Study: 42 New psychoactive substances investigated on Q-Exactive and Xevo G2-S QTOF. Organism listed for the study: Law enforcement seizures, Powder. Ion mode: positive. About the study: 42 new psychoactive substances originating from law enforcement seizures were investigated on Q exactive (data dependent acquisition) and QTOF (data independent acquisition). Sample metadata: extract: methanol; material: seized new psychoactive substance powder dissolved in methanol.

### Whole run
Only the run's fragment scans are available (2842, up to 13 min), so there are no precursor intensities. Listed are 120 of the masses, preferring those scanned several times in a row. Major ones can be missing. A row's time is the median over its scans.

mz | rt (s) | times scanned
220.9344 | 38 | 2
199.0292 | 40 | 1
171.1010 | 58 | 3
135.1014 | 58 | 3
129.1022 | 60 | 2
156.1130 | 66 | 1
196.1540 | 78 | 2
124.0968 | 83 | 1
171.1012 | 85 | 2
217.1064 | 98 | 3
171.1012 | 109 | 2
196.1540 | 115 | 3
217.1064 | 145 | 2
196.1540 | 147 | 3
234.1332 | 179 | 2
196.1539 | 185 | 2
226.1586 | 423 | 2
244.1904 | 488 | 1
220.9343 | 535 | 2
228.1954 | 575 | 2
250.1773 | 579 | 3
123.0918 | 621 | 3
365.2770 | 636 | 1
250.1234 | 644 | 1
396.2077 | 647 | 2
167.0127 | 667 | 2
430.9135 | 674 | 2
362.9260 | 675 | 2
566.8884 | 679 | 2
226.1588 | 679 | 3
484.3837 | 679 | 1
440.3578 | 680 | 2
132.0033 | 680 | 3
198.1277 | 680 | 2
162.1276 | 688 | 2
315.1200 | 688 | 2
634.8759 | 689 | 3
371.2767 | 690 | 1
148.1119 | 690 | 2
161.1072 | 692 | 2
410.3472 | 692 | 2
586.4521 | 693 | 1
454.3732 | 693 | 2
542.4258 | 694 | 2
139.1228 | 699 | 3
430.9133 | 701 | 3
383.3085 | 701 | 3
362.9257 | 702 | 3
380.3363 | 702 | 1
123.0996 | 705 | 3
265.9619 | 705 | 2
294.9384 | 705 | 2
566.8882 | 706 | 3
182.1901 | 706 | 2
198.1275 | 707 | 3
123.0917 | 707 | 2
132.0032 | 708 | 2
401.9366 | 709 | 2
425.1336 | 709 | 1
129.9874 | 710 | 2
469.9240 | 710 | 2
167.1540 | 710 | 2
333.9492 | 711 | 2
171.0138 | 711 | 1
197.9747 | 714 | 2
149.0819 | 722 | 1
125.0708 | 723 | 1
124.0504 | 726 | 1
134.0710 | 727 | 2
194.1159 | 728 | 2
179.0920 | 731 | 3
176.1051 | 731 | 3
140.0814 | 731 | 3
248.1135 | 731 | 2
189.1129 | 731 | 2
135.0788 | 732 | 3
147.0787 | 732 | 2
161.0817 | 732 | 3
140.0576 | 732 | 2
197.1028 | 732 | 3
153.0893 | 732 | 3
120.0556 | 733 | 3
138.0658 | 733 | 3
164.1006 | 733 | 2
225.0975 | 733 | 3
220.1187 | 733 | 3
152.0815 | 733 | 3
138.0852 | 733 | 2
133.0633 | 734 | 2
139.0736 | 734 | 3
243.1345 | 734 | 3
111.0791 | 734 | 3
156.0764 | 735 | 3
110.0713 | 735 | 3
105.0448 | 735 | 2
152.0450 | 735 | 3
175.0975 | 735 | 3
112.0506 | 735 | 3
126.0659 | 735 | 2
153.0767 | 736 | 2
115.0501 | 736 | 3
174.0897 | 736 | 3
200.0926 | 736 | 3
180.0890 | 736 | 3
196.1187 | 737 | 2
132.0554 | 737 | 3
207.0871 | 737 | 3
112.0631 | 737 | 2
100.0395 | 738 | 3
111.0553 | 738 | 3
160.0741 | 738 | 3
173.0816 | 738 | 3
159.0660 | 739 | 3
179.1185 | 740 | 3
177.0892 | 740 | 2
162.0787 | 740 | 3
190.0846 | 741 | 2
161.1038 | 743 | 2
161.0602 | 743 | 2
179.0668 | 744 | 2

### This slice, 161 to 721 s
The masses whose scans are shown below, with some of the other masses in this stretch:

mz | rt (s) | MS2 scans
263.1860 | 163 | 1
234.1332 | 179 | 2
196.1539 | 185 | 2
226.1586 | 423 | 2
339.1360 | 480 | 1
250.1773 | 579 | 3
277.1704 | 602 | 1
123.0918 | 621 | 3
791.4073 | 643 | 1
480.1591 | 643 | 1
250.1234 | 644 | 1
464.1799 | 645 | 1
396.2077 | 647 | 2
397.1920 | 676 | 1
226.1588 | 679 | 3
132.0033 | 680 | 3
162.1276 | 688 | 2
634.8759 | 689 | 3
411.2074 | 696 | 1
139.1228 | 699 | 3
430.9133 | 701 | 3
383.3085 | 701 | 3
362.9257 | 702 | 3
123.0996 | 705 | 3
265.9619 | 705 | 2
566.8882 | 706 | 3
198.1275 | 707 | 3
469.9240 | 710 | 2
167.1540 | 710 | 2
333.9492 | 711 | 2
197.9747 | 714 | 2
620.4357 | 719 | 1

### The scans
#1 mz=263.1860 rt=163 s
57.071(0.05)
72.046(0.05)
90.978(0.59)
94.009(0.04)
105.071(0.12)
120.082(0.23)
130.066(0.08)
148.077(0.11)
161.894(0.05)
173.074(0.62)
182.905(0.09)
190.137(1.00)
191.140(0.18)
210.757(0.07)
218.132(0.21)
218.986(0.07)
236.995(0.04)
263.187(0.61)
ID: By mass alone: 130.066 C9H8N+, 72.046 C3H6NO+, 57.071 C4H9+. Formula: undetermined. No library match.

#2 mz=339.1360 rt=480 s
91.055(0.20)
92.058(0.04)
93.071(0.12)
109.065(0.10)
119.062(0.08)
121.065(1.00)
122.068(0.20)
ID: By mass alone: 93.071 C7H9+, 91.055 C7H7+. Candidate ion formulas, none certain: C16H23N2O4S+ 0.10; C19H19N2O4+ 0.09. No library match.

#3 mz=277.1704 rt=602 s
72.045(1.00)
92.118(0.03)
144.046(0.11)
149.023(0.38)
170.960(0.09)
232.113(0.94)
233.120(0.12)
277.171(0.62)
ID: Neutral losses: C2H7N to 232.113. By mass alone: 72.045 C3H6NO+. Formula: undetermined. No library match.

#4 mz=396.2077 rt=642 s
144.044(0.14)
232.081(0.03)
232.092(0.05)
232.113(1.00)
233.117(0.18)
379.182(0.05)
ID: [M+H]+ of C23H26FN3O2, probably PX-1, NC(=O)C(Cc1ccccc1)NC(=O)c1cn(CCCCCF)c2ccccc12. Likely class: Carboxylic acids and derivatives.
Ranked candidates for C23H26FN3O2 [M+H]+: 0.76 PX-1, NC(=O)C(Cc1ccccc1)NC(=O)c1cn(CCCCCF)c2ccccc12 | 0.24 other
Annotated peaks: m/z 379.182 C23H24FN2O2+ (NH3 lost) | m/z 144.044 C9H6NO+

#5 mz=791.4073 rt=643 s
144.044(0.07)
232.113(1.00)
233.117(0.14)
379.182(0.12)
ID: Appears at about the same time as scan 4, and together they fit one molecule, C23H26FN3O2, as [M+H]+ there and [2M+H]+ here. Tentatively PX-1, NC(=O)C(Cc1ccccc1)NC(=O)c1cn(CCCCCF)c2ccccc12 (C23H26FN3O2, [2M+H]+). This ion alone may not settle the call.
Annotated peaks: m/z 144.044 C9H6NO+

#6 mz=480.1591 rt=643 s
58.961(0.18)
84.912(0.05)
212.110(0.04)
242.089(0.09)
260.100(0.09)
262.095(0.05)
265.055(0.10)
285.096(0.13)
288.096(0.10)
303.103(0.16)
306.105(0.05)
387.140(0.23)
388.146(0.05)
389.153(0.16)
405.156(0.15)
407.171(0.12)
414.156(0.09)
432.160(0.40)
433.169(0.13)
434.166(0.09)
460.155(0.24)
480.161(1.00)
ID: Neutral losses: HF to 460.155, CH4S to 432.160. Formula: undetermined. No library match.

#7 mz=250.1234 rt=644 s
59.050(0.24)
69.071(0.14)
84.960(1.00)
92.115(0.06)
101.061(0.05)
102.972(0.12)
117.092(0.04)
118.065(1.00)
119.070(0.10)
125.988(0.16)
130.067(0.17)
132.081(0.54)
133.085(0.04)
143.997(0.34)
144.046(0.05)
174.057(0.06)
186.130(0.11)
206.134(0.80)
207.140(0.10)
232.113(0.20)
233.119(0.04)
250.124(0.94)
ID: Ion formula probably C14H17FNO2+.
Ranked candidates for C14H16FNO2 [M+H]+: 0.38 1-(5-fluoropentyl)indole-3-carboxylic acid, O=C(O)c1cn(CCCCCF)c2ccccc12 | 0.05 1-(5-fluoropentyl)indole-4-carboxylic acid, O=C(O)c1cccc2c1ccn2CCCCCF | 0.04 CCCC(F)Cn1cc(C(=O)O)c2ccccc21 (in silico) | 0.53 other
Annotated peaks: m/z 250.124 C14H17FNO2+ (precursor) | m/z 232.113 C14H15FNO+ (H2O lost) | m/z 206.134 C13H17FN+ (CO2 lost) | m/z 174.057 C10H8NO2+ (C4H9F lost) | m/z 132.081 C9H10N+ | m/z 101.061 C5H9O2+ | m/z 69.071 C5H9+ | m/z 59.050 C3H7O+

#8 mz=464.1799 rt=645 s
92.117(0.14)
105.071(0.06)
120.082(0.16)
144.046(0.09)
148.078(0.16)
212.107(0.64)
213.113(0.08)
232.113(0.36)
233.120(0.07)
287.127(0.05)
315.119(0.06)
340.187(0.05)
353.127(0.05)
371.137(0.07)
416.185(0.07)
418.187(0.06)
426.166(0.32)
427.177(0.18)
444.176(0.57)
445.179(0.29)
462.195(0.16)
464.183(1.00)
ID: Neutral losses: HF to 444.176. By mass alone: 105.071 C8H9+. Formula: undetermined. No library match.

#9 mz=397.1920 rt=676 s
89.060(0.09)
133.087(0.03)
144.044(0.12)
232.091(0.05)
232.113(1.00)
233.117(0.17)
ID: Ion formula probably C23H26FN2O3+.
Ranked candidates for C23H25FN2O3 [M+H]+: 0.43 O=C(NC(Cc1ccccc1)C(=O)O)c1cn(CCCCCF)c2ccccc12 | 0.57 other
Annotated peaks: m/z 144.044 C9H6NO+

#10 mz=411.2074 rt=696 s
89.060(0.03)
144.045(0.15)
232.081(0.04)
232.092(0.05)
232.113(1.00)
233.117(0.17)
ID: Tentatively COC(=O)C(Cc1ccccc1)NC(=O)c1cn(CCCCCF)c2ccccc12 (C24H27FN2O3, [M+H]+).
Ranked candidates for C24H27FN2O3 [M+H]+: 0.63 COC(=O)C(Cc1ccccc1)NC(=O)c1cn(CCCCCF)c2ccccc12 | 0.37 other
Annotated peaks: m/z 144.045 C9H6NO+

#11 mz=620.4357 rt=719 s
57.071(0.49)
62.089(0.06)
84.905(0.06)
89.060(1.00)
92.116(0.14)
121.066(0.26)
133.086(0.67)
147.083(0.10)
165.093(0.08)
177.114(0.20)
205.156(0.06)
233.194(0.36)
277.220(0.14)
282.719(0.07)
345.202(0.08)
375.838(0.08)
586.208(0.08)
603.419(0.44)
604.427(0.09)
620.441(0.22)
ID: By mass alone: 89.060 C4H9O2+, 57.071 C4H9+. Formula: undetermined. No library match.

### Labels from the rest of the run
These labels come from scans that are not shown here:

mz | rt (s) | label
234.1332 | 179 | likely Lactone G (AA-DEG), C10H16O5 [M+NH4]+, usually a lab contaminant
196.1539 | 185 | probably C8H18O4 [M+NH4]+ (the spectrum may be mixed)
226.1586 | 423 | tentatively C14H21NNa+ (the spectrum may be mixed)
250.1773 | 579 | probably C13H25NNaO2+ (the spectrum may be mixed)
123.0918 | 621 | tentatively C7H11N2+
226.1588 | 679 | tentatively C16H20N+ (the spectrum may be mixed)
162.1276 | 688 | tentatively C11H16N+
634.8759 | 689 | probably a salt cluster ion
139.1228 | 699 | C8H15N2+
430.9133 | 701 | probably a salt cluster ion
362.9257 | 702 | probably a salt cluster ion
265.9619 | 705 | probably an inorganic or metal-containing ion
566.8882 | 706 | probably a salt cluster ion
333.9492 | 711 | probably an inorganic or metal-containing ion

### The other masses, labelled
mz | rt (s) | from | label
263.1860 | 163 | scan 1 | not assigned
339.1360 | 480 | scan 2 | not assigned
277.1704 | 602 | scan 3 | not assigned
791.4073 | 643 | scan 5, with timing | probably [2M+H]+ of the molecule that gives 396.2077 (likely PX-1)
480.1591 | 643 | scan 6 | not assigned
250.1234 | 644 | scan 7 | tentatively C14H17FNO2+
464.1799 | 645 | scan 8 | not assigned
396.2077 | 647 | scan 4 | likely PX-1, C23H26FN3O2 [M+H]+
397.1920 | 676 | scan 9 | tentatively C23H26FN2O3+
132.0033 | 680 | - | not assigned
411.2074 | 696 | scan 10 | tentatively COC(=O)C(Cc1ccccc1)NC(=O)c1cn(CCCCCF)c2ccccc12, C24H27FN2O3 [M+H]+
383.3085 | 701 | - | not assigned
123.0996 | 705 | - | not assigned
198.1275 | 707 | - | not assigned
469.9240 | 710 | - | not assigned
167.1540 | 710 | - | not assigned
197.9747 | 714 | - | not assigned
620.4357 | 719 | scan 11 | not assigned

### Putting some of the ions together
- At 647 s, 2 masses probably come from one molecule, likely PX-1 (C23H26FN3O2): 396.2077 [M+H]+ and 791.4073 [2M+H]+.